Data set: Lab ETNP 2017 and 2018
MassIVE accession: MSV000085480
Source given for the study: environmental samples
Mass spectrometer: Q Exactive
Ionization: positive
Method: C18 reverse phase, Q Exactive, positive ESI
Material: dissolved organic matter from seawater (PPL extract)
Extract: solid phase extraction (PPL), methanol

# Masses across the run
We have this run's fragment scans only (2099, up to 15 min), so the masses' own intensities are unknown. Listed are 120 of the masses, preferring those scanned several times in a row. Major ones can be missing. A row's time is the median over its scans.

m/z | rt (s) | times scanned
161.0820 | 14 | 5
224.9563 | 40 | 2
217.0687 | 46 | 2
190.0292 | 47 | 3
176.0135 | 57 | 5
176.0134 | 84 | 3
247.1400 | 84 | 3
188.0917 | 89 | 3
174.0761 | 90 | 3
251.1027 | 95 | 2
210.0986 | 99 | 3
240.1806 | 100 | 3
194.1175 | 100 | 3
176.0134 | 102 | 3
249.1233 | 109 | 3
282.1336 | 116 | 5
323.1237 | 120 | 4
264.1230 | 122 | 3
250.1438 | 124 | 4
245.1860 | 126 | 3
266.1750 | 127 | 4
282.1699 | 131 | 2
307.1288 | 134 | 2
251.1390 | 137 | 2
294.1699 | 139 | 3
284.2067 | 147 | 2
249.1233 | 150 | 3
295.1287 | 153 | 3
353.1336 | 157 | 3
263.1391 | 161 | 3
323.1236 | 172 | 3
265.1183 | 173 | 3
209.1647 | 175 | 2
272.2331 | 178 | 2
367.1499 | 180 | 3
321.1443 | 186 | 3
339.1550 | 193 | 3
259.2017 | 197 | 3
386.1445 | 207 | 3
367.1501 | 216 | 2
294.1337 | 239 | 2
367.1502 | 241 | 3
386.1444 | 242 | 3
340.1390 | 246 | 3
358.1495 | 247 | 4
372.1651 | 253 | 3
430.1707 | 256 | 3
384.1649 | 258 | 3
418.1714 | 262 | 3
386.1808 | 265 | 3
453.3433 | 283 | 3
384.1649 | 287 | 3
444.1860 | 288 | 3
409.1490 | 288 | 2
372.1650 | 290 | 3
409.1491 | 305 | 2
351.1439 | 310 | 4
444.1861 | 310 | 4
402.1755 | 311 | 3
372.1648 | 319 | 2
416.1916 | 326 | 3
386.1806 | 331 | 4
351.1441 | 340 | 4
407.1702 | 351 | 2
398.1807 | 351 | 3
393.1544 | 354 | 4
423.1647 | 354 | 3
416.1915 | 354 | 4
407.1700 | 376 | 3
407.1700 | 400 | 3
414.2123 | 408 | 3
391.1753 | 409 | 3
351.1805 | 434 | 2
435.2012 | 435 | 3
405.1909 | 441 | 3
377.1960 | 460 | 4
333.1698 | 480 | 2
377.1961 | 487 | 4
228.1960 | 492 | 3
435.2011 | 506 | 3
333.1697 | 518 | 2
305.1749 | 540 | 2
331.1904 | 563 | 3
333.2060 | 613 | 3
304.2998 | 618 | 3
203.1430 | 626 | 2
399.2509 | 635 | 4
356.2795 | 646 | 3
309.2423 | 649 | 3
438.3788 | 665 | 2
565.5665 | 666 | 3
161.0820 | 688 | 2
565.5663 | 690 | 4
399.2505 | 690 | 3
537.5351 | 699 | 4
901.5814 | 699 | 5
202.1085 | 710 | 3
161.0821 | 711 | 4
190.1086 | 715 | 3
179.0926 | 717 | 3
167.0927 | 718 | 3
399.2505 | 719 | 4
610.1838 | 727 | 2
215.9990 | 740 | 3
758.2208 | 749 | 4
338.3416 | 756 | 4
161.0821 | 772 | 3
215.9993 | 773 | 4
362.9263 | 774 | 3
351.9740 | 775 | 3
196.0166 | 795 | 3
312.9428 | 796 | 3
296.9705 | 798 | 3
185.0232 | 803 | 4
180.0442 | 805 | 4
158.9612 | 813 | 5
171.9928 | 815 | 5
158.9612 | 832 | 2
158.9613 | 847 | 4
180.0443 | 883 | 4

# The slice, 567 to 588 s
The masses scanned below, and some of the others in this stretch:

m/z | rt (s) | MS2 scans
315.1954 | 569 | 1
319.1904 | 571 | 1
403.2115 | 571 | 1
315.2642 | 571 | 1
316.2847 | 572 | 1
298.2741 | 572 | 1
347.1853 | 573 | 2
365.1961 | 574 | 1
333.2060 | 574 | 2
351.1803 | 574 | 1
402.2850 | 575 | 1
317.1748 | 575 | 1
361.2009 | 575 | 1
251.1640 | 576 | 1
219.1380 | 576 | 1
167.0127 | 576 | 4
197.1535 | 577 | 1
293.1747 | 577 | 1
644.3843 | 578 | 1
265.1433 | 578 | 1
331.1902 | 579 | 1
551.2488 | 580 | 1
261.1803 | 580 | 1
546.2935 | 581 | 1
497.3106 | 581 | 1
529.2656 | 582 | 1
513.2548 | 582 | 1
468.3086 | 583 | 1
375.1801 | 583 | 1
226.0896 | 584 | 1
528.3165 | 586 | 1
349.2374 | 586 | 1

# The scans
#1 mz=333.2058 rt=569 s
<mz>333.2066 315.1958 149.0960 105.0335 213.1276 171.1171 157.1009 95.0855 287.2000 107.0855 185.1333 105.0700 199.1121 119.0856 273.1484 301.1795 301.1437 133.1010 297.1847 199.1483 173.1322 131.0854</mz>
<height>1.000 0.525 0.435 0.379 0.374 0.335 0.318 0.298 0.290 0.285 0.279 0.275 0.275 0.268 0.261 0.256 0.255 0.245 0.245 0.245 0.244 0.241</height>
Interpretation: The ion is C20H29O4+.
Peak assignments:
  333.2066: C20H29O4+ precursor
  315.1958: C20H27O3+ (H2O lost)
  301.1795: C19H25O3+ (CH4O lost)
  297.1847: C20H25O2+ (2 H2O lost)
  287.2000: C19H27O2+ (CH2O2 lost)
  273.1484: C17H21O3+ (C3H8O lost)
  213.1276: C15H17O+
  199.1483: C15H19+
  199.1121: C14H15O+
  185.1333: C14H17+
  173.1322: C13H17+
  171.1171: C13H15+
  157.1009: C12H13+
  149.0960: C10H13O+
  133.1010: C10H13+
  131.0854: C10H11+
  119.0856: C9H11+
  107.0855: C8H11+
  105.0700: C8H9+
  105.0335: C7H5O+
  95.0855: C7H11+

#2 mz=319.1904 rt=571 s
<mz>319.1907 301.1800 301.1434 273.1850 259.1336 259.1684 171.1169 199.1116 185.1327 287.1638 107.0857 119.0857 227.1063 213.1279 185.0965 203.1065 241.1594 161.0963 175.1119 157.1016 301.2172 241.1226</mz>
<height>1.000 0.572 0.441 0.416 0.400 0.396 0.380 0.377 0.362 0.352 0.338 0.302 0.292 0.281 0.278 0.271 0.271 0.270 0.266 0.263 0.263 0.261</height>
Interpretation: The ion is C19H27O4+.
Peak assignments:
  319.1907: C19H27O4+ precursor
  301.1800: C19H25O3+ (H2O lost)
  287.1638: C18H23O3+ (CH4O lost)
  273.1850: C18H25O2+ (CH2O2 lost)
  259.1684: C17H23O2+ (C2H4O2 lost)
  259.1336: C16H19O3+ (C3H8O lost)
  241.1594: C17H21O+ (C2H6O3 lost)
  241.1226: C16H17O2+
  213.1279: C15H17O+
  203.1065: C13H15O2+
  199.1116: C14H15O+
  185.1327: C14H17+
  185.0965: C13H13O+
  175.1119: C12H15O+
  171.1169: C13H15+
  161.0963: C11H13O+
  157.1016: C12H13+
  119.0857: C9H11+
  107.0857: C8H11+

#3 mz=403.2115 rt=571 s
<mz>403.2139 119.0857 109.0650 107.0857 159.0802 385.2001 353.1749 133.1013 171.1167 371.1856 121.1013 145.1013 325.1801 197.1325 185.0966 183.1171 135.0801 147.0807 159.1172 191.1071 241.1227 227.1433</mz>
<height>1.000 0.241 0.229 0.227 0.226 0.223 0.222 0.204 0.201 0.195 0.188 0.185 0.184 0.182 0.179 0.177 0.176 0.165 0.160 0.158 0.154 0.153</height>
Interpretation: The ion is C23H31O6+.
Peak assignments:
  403.2139: C23H31O6+ precursor
  385.2001: C23H29O5+ (H2O lost)
  371.1856: C22H27O5+ (CH4O lost)
  353.1749: C22H25O4+
  325.1801: C21H25O3+ (C2H6O3 lost)
  241.1227: C16H17O2+
  227.1433: C16H19O+
  197.1325: C15H17+
  191.1071: C12H15O2+
  185.0966: C13H13O+
  183.1171: C14H15+
  171.1167: C13H15+
  159.1172: C12H15+
  159.0802: C11H11O+
  147.0807: C10H11O+
  145.1013: C11H13+
  135.0801: C9H11O+
  133.1013: C10H13+
  121.1013: C9H13+
  119.0857: C9H11+
  109.0650: C7H9O+
  107.0857: C8H11+

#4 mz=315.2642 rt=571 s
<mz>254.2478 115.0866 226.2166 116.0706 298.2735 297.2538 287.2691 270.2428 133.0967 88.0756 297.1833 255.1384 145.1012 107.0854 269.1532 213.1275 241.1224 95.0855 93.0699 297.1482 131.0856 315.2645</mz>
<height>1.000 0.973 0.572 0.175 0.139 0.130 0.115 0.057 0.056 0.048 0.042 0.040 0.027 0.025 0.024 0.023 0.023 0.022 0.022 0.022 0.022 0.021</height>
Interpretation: C17H35N2O3+; most likely C17H34N2O3 as [M+H]+. No structure assigned.
Peak assignments:
  315.2645: C17H35N2O3+ precursor
  297.2538: C17H33N2O2+ (H2O lost)
  287.2691: C16H35N2O2+ (CO lost)
  270.2428: C16H32NO2+ (CH3NO lost)
  254.2478: C16H32NO+ (CH3NO2 lost)
  226.2166: C14H28NO+ (C3H7NO2 lost)
  133.0967: C5H13N2O2+
  116.0706: C5H10NO2+
  115.0866: C5H11N2O+
  88.0756: C4H10NO+

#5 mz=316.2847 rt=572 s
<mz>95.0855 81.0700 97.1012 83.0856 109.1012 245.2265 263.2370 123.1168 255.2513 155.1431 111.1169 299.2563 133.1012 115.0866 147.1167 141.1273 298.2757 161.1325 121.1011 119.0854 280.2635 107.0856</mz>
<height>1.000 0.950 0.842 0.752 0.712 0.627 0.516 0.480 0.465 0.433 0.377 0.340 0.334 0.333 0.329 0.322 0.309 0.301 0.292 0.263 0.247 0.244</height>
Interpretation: The ion is C18H38NO3+.
Peak assignments:
  280.2635: C18H34NO+ (2 H2O lost)
  263.2370: C18H31O+ (2 H2O + NH3 lost)
  245.2265: C18H29+
  161.1325: C12H17+
  155.1431: C10H19O+
  147.1167: C11H15+
  141.1273: C9H17O+
  133.1012: C10H13+
  123.1168: C9H15+
  121.1011: C9H13+
  119.0854: C9H11+
  111.1169: C8H15+
  109.1012: C8H13+
  107.0856: C8H11+
  97.1012: C7H13+
  95.0855: C7H11+
  83.0856: C6H11+
  81.0700: C6H9+

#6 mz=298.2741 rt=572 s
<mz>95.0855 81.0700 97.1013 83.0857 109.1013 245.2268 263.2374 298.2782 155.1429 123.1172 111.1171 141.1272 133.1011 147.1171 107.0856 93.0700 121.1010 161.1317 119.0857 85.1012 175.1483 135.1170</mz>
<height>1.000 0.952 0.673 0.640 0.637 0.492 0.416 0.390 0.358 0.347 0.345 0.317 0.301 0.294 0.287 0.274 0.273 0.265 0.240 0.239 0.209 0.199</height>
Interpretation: The ion is C18H36NO2+. Class: Fatty Acyls.
Peak assignments:
  263.2374: C18H31O+ (H2O + NH3 lost)
  245.2268: C18H29+ (2 H2O + NH3 lost)
  161.1317: C12H17+
  155.1429: C10H19O+
  147.1171: C11H15+
  141.1272: C9H17O+
  135.1170: C10H15+
  133.1011: C10H13+
  123.1172: C9H15+
  121.1010: C9H13+
  119.0857: C9H11+
  111.1171: C8H15+
  109.1013: C8H13+
  107.0856: C8H11+
  97.1013: C7H13+
  95.0855: C7H11+
  93.0700: C7H9+
  85.1012: C6H13+
  83.0857: C6H11+
  81.0700: C6H9+

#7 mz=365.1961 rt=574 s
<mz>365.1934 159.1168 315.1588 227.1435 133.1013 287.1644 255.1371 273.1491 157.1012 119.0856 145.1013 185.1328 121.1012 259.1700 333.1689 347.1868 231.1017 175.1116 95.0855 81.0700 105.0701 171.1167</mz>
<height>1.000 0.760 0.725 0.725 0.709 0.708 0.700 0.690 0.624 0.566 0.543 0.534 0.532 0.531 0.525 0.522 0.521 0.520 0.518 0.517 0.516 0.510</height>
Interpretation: C20H29O6+; most likely C20H28O6 as [M+H]+. No structure assigned.
Peak assignments:
  365.1934: C20H29O6+ precursor
  333.1689: C19H25O5+ (CH4O lost)
  315.1588: C19H23O4+
  287.1644: C18H23O3+ (C2H6O3 lost)
  273.1491: C17H21O3+ (C3H8O3 lost)
  259.1700: C17H23O2+
  255.1371: C17H19O2+
  231.1017: C14H15O3+
  227.1435: C16H19O+
  185.1328: C14H17+
  175.1116: C12H15O+
  171.1167: C13H15+
  159.1168: C12H15+
  157.1012: C12H13+
  145.1013: C11H13+
  133.1013: C10H13+
  121.1012: C9H13+
  119.0856: C9H11+
  105.0701: C8H9+
  95.0855: C7H11+
  81.0700: C6H9+

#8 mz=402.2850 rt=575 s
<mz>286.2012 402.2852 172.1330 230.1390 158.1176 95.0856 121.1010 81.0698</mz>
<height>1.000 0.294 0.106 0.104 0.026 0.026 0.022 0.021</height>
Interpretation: Tentatively butyl 3-[bis(3-butoxy-3-oxopropyl)amino]propanoate, CCCCOC(=O)CCN(CCC(=O)OCCCC)CCC(=O)OCCCC (C21H39NO6, [M+H]+).
Peak assignments:
  402.2852: C21H40NO6+ precursor
  286.2012: C15H28NO4+
  230.1390: C11H20NO4+
  172.1330: C9H18NO2+
Chance of each structure for C21H39NO6 [M+H]+:
  butyl 3-[bis(3-butoxy-3-oxopropyl)amino]propanoate, CCCCOC(=O)CCN(CCC(=O)OCCCC)CCC(=O)OCCCC, p=0.51
  CC(C)COC(=O)CCN(CCC(=O)OCC(C)C)CCC(=O)OCC(C)C, p=0.09
  none of these, p=0.40

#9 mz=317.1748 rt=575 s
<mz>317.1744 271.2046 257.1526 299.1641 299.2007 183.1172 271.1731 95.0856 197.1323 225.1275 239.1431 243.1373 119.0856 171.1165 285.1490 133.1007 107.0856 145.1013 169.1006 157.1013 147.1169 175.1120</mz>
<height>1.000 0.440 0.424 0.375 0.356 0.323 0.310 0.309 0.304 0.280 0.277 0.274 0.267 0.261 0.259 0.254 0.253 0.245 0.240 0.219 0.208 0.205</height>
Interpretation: The ion is C19H25O4+.
Peak assignments:
  317.1744: C19H25O4+ precursor
  299.1641: C19H23O3+ (H2O lost)
  285.1490: C18H21O3+ (CH4O lost)
  243.1373: C16H19O2+ (C3H6O2 lost)
  239.1431: C17H19O+ (C2H6O3 lost)
  225.1275: C16H17O+ (C3H8O3 lost)
  197.1323: C15H17+
  183.1172: C14H15+
  175.1120: C12H15O+
  171.1165: C13H15+
  169.1006: C13H13+
  157.1013: C12H13+
  147.1169: C11H15+
  145.1013: C11H13+
  133.1007: C10H13+
  119.0856: C9H11+
  107.0856: C8H11+
  95.0856: C7H11+

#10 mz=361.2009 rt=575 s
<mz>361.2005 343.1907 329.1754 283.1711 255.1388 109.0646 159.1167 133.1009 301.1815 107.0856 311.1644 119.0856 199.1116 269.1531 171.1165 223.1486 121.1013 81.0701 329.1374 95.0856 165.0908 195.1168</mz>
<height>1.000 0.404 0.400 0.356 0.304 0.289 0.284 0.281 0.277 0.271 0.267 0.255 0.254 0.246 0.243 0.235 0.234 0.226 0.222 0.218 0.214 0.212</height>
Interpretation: The ion is C21H29O5+.
Peak assignments:
  361.2005: C21H29O5+ precursor
  343.1907: C21H27O4+ (H2O lost)
  329.1754: C20H25O4+ (CH4O lost)
  311.1644: C20H23O3+
  269.1531: C18H21O2+ (C3H8O3 lost)
  255.1388: C17H19O2+
  223.1486: C17H19+
  199.1116: C14H15O+
  195.1168: C15H15+
  171.1165: C13H15+
  165.0908: C10H13O2+
  159.1167: C12H15+
  133.1009: C10H13+
  121.1013: C9H13+
  119.0856: C9H11+
  109.0646: C7H9O+
  107.0856: C8H11+
  95.0856: C7H11+
  81.0701: C6H9+

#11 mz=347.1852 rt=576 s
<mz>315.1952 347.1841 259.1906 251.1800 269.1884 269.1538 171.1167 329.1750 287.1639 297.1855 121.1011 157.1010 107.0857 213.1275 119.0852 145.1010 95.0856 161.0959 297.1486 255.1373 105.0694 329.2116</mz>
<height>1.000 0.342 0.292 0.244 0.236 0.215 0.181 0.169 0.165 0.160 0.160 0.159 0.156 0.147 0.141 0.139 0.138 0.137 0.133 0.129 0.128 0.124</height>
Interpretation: The ion is C20H27O5+.
Peak assignments:
  347.1841: C20H27O5+ precursor
  329.1750: C20H25O4+ (H2O lost)
  297.1486: C19H21O3+
  287.1639: C18H23O3+ (C2H4O2 lost)
  269.1538: C18H21O2+ (C2H6O3 lost)
  255.1373: C17H19O2+ (C3H8O3 lost)
  251.1800: C19H23+ (CH4O5 lost)
  213.1275: C15H17O+
  171.1167: C13H15+
  161.0959: C11H13O+
  157.1010: C12H13+
  145.1010: C11H13+
  121.1011: C9H13+
  119.0852: C9H11+
  107.0857: C8H11+
  105.0694: C8H9+
  95.0856: C7H11+

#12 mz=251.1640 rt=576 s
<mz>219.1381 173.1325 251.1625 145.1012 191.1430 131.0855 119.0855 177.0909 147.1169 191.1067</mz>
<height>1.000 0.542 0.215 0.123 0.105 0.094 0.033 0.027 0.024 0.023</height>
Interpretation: C15H23O3+; most likely C15H22O3 as [M+H]+. No structure assigned.
Peak assignments:
  251.1625: C15H23O3+ precursor
  219.1381: C14H19O2+ (CH4O lost)
  191.1430: C13H19O+ (C2H4O2 lost)
  173.1325: C13H17+ (C2H6O3 lost)
  145.1012: C11H13+
  131.0855: C10H11+
Chance of each structure for C15H22O3 [M+H]+:
  C=C1C2CCC(C)(C)C1CCC(=O)C2C(=O)OC, p=0.06
  3-(2-adamantyl)-2-(methoxymethyl)prop-2-enoic acid, COCC(=CC1C2CC3CC(C2)CC1C3)C(=O)O, p=0.04
  none of these, p=0.90

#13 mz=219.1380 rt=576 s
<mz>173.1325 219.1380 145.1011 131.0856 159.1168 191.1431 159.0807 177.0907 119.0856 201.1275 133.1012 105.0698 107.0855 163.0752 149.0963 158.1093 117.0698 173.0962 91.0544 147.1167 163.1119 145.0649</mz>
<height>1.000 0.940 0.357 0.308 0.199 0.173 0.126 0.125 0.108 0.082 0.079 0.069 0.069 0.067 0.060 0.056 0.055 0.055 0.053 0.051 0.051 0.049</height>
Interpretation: The ion is C14H19O2+.
Peak assignments:
  219.1380: C14H19O2+ precursor
  201.1275: C14H17O+ (H2O lost)
  191.1431: C13H19O+ (CO lost)
  177.0907: C11H13O2+ (C3H6 lost)
  173.1325: C13H17+ (CH2O2 lost)
  173.0962: C12H13O+ (C2H6O lost)
  163.1119: C11H15O+ (C3H4O lost)
  163.0752: C10H11O2+ (C4H8 lost)
  159.1168: C12H15+ (C2H4O2 lost)
  159.0807: C11H11O+ (C3H8O lost)
  149.0963: C10H13O+ (C4H6O lost)
  147.1167: C11H15+ (C3H4O2 lost)
  145.1011: C11H13+ (C3H6O2 lost)
  145.0649: C10H9O+ (C4H10O lost)
  133.1012: C10H13+ (C4H6O2 lost)
  131.0856: C10H11+ (C4H8O2 lost)
  119.0856: C9H11+
  117.0698: C9H9+
  107.0855: C8H11+
  105.0698: C8H9+
  91.0544: C7H7+

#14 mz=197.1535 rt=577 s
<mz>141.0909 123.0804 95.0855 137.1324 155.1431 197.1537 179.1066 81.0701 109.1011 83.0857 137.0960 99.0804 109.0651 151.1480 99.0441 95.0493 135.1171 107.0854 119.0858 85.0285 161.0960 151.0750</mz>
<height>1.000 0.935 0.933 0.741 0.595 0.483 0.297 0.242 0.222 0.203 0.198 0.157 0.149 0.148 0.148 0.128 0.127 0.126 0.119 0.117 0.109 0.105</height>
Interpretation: The ion is C12H21O2+.
Peak assignments:
  197.1537: C12H21O2+ precursor
  155.1431: C10H19O+ (C2H2O lost)
  151.1480: C11H19+ (CH2O2 lost)
  141.0909: C8H13O2+ (C4H8 lost)
  137.1324: C10H17+ (C2H4O2 lost)
  137.0960: C9H13O+ (C3H8O lost)
  135.1171: C10H15+ (C2H6O2 lost)
  123.0804: C8H11O+ (C4H10O lost)
  119.0858: C9H11+
  109.1011: C8H13+ (C4H8O2 lost)
  109.0651: C7H9O+ (C5H12O lost)
  107.0854: C8H11+ (C4H10O2 lost)
  99.0804: C6H11O+ (C6H10O lost)
  99.0441: C5H7O2+ (C7H14 lost)
  95.0855: C7H11+
  95.0493: C6H7O+
  85.0285: C4H5O2+
  83.0857: C6H11+
  81.0701: C6H9+

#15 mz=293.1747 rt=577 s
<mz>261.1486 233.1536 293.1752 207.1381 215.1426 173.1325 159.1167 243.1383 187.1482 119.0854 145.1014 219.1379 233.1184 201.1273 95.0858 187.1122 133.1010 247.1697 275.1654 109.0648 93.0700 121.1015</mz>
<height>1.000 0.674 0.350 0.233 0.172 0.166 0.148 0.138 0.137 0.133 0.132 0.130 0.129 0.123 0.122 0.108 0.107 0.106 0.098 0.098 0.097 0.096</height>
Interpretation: The ion is C17H25O4+.
Peak assignments:
  293.1752: C17H25O4+ precursor
  261.1486: C16H21O3+ (CH4O lost)
  247.1697: C16H23O2+ (CH2O2 lost)
  243.1383: C16H19O2+
  233.1536: C15H21O2+ (C2H4O2 lost)
  219.1379: C14H19O2+ (C3H6O2 lost)
  215.1426: C15H19O+ (C2H6O3 lost)
  207.1381: C13H19O2+ (C4H6O2 lost)
  201.1273: C14H17O+ (C3H8O3 lost)
  187.1482: C14H19+
  187.1122: C13H15O+
  173.1325: C13H17+
  159.1167: C12H15+
  145.1014: C11H13+
  133.1010: C10H13+
  121.1015: C9H13+
  119.0854: C9H11+
  109.0648: C7H9O+
  95.0858: C7H11+
  93.0700: C7H9+

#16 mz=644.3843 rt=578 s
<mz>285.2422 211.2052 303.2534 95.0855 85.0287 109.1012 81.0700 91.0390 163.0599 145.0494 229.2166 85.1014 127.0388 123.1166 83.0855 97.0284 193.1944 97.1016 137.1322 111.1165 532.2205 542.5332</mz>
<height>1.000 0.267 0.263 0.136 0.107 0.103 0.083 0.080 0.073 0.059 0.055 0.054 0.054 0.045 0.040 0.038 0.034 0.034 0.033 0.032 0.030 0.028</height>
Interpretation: Tentative composition C29H58NO14+.
Peak assignments:
  303.2534: C17H35O4+
  285.2422: C17H33O3+
  229.2166: C14H29O2+
  211.2052: C14H27O+
  163.0599: C6H11O5+
  145.0494: C6H9O4+
  127.0388: C6H7O3+
  123.1166: C9H15+
  109.1012: C8H13+
  95.0855: C7H11+
  91.0390: C3H7O3+
  85.1014: C6H13+
  85.0287: C4H5O2+
  81.0700: C6H9+

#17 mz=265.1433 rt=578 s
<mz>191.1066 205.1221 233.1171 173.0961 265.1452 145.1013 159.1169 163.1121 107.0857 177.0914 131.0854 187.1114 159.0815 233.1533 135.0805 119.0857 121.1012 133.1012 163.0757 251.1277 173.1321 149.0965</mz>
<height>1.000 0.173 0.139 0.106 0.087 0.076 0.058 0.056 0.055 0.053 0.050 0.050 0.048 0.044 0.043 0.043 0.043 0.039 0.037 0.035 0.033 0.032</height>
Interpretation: The ion is C15H21O4+.
Peak assignments:
  265.1452: C15H21O4+ precursor
  233.1171: C14H17O3+ (CH4O lost)
  205.1221: C13H17O2+ (C2H4O2 lost)
  191.1066: C12H15O2+ (C3H6O2 lost)
  187.1114: C13H15O+ (C2H6O3 lost)
  177.0914: C11H13O2+ (C4H8O2 lost)
  173.0961: C12H13O+ (C3H8O3 lost)
  163.1121: C11H15O+
  159.1169: C12H15+
  159.0815: C11H11O+
  145.1013: C11H13+
  135.0805: C9H11O+
  131.0854: C10H11+
  121.1012: C9H13+
  119.0857: C9H11+
  107.0857: C8H11+

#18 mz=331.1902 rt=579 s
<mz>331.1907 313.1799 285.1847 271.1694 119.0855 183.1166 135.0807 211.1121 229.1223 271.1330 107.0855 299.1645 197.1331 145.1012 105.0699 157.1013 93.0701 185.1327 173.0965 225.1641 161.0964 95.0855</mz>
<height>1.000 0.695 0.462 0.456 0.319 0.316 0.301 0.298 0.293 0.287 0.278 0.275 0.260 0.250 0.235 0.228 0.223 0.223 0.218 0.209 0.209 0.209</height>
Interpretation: The ion is C20H27O4+.
Peak assignments:
  331.1907: C20H27O4+ precursor
  313.1799: C20H25O3+ (H2O lost)
  299.1645: C19H23O3+ (CH4O lost)
  285.1847: C19H25O2+ (CH2O2 lost)
  271.1694: C18H23O2+ (C2H4O2 lost)
  271.1330: C17H19O3+ (C3H8O lost)
  229.1223: C15H17O2+
  225.1641: C17H21+
  211.1121: C15H15O+
  197.1331: C15H17+
  185.1327: C14H17+
  183.1166: C14H15+
  173.0965: C12H13O+
  161.0964: C11H13O+
  157.1013: C12H13+
  145.1012: C11H13+
  135.0807: C9H11O+
  119.0855: C9H11+
  107.0855: C8H11+
  105.0699: C8H9+
  95.0855: C7H11+
  93.0701: C7H9+

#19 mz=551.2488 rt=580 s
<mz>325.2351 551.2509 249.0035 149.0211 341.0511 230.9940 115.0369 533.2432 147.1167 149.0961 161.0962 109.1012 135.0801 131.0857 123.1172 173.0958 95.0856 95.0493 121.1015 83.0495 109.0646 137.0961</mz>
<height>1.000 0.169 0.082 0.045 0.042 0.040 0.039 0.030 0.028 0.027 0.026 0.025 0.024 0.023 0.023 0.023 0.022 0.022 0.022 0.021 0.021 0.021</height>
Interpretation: Likely the lipid SQMG 14:0 (C23H44O11S, [M+Na]+).
Peak assignments:
  551.2509: C23H44NaO11S+ precursor
  341.0511: C9H18NaO10S+
  325.2351: C17H34NaO4+
  230.9940: C6H8NaO6S+

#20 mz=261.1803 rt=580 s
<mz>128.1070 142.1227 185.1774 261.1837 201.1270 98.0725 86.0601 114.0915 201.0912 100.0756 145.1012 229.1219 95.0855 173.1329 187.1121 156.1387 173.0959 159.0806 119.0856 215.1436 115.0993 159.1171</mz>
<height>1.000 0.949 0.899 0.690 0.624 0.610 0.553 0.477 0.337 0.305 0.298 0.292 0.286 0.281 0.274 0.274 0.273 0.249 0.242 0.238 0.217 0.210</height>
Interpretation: By mass alone: 156.1387 C9H18NO+, 142.1227 C8H16NO+, 128.1070 C7H14NO+, 114.0915 C6H12NO+, 100.0756 C5H10NO+, 95.0855 C7H11+, 86.0601 C4H8NO+. Candidate ion formulas, none certain: C12H25N2O4+ 0.08. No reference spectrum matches.

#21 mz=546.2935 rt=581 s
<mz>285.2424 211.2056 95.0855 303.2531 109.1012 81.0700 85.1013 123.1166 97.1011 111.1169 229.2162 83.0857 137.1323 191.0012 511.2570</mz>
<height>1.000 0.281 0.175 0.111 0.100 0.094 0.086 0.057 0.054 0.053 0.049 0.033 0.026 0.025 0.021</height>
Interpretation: Elutes with scan 19, and the two masses fit one molecule, C23H44O11S, as [M+Na]+ there and [M+NH4]+ here. A weak lead: SQMG 14:0, C23H44O11S, [M+NH4]+.
Peak assignments:
  303.2531: C17H35O4+
  285.2424: C17H33O3+
  229.2162: C14H29O2+
  211.2056: C14H27O+
  123.1166: C9H15+
  111.1169: C8H15+
  109.1012: C8H13+
  97.1011: C7H13+
  95.0855: C7H11+
  85.1013: C6H13+
  81.0700: C6H9+

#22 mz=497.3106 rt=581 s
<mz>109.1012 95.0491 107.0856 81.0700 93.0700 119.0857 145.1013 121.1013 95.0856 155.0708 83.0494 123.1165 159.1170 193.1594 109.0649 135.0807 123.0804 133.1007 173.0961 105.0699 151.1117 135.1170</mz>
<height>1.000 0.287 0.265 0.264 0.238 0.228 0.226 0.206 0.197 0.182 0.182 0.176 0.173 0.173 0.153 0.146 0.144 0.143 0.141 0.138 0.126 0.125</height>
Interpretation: The ion is C27H45O8+.
Peak assignments:
  193.1594: C13H21O+
  173.0961: C12H13O+
  159.1170: C12H15+
  155.0708: C8H11O3+
  151.1117: C10H15O+
  145.1013: C11H13+
  135.1170: C10H15+
  135.0807: C9H11O+
  133.1007: C10H13+
  123.1165: C9H15+
  123.0804: C8H11O+
  121.1013: C9H13+
  119.0857: C9H11+
  109.1012: C8H13+
  109.0649: C7H9O+
  107.0856: C8H11+
  105.0699: C8H9+
  95.0856: C7H11+
  95.0491: C6H7O+
  93.0700: C7H9+
  83.0494: C5H7O+
  81.0700: C6H9+

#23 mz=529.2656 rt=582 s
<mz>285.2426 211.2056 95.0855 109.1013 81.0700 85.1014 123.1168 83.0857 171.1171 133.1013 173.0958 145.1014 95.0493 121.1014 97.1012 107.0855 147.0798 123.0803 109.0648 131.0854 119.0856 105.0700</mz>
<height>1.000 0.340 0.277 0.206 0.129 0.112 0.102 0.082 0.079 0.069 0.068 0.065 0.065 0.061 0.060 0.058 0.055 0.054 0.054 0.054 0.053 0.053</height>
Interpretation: Comes out with scan 19, and together they fit one molecule, C23H44O11S, as [M+Na]+ there and [M+H]+ here. Likely the lipid SQMG 14:0 (C23H44O11S, [M+H]+).
Peak assignments:
  285.2426: C17H33O3+
  211.2056: C14H27O+
  173.0958: C12H13O+
  171.1171: C13H15+
  147.0798: C10H11O+
  145.1014: C11H13+
  133.1013: C10H13+
  131.0854: C10H11+
  123.1168: C9H15+
  123.0803: C8H11O+
  121.1014: C9H13+
  119.0856: C9H11+
  109.1013: C8H13+
  109.0648: C7H9O+
  107.0855: C8H11+
  105.0700: C8H9+
  97.1012: C7H13+
  95.0855: C7H11+
  95.0493: C6H7O+
  85.1014: C6H13+
  83.0857: C6H11+
  81.0700: C6H9+

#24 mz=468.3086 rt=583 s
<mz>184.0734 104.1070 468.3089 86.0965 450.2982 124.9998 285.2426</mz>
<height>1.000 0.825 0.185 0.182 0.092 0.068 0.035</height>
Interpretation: Level 3: LPC 14:0 | C22H46NO7P | [M+H]+. Branching and the place of the chain on the backbone are not determined.
Peak assignments:
  468.3089: C22H47NO7P+ precursor
  450.2982: C22H45NO6P+ (H2O lost)
  184.0734: C5H15NO4P+
  124.9998: C2H6O4P+
  104.1070: C5H14NO+
  86.0965: C5H12N+

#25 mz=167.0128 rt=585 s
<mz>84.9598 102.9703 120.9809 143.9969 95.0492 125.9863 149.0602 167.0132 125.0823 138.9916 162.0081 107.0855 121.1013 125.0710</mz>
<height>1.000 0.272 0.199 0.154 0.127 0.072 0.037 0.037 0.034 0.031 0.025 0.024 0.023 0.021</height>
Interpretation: Reads as inorganic or metal-containing ion.

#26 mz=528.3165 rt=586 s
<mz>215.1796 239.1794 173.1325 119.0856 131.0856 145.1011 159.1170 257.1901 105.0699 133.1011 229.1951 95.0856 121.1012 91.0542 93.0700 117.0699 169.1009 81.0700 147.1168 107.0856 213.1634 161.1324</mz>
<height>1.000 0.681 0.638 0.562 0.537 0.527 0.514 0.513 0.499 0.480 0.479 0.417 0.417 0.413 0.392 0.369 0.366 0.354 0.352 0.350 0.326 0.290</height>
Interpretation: Tentative composition C27H46NO9+.
Peak assignments:
  257.1901: C18H25O+
  239.1794: C18H23+
  229.1951: C17H25+
  215.1796: C16H23+
  213.1634: C16H21+
  173.1325: C13H17+
  169.1009: C13H13+
  161.1324: C12H17+
  159.1170: C12H15+
  147.1168: C11H15+
  145.1011: C11H13+
  133.1011: C10H13+
  131.0856: C10H11+
  121.1012: C9H13+
  119.0856: C9H11+
  117.0699: C9H9+
  107.0856: C8H11+
  105.0699: C8H9+
  95.0856: C7H11+
  93.0700: C7H9+
  91.0542: C7H7+
  81.0700: C6H9+

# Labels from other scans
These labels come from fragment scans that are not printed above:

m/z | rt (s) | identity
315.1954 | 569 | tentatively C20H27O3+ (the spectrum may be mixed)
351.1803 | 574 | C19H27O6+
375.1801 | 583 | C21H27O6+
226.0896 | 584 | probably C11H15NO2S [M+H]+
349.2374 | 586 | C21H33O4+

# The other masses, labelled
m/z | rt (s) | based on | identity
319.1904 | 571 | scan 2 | C19H27O4+
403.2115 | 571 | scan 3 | C23H31O6+
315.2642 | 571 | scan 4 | probably C17H34N2O3 [M+H]+
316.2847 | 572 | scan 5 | C18H38NO3+
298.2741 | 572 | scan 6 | C18H36NO2+
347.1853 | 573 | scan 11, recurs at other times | C20H27O5+ (perhaps background, or a peak's tail)
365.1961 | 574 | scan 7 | probably C20H28O6 [M+H]+
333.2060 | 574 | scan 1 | C20H29O4+
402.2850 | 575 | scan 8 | tentatively butyl 3-[bis(3-butoxy-3-oxopropyl)amino]propanoate, C21H39NO6 [M+H]+, usually a lab contaminant
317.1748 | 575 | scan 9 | C19H25O4+
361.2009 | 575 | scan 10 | C21H29O5+
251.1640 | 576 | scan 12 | probably C15H22O3 [M+H]+
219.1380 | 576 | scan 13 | C14H19O2+
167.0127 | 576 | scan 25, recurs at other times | probably an inorganic or metal-containing ion (perhaps background, or a peak's tail)
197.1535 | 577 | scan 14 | C12H21O2+
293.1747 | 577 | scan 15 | C17H25O4+
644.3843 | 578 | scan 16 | tentatively C29H58NO14+
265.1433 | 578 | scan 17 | C15H21O4+
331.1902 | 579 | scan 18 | C20H27O4+
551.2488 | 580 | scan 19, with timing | probably [M+Na]+ of the molecule that gives 529.2656 (likely SQMG 14:0)
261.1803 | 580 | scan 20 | unknown
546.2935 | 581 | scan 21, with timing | probably [M+NH4]+ of the molecule that gives 529.2656 (likely SQMG 14:0)
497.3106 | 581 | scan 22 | C27H45O8+
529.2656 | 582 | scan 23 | likely SQMG 14:0, C23H44O11S [M+H]+
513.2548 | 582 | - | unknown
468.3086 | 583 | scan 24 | LPC 14:0, C22H46NO7P [M+H]+
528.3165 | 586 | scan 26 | tentatively C27H46NO9+

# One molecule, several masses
- At 582 s, 3 masses probably come from one molecule, likely SQMG 14:0 (C23H44O11S): 529.2656 [M+H]+, 551.2488 [M+Na]+ and 546.2935 [M+NH4]+.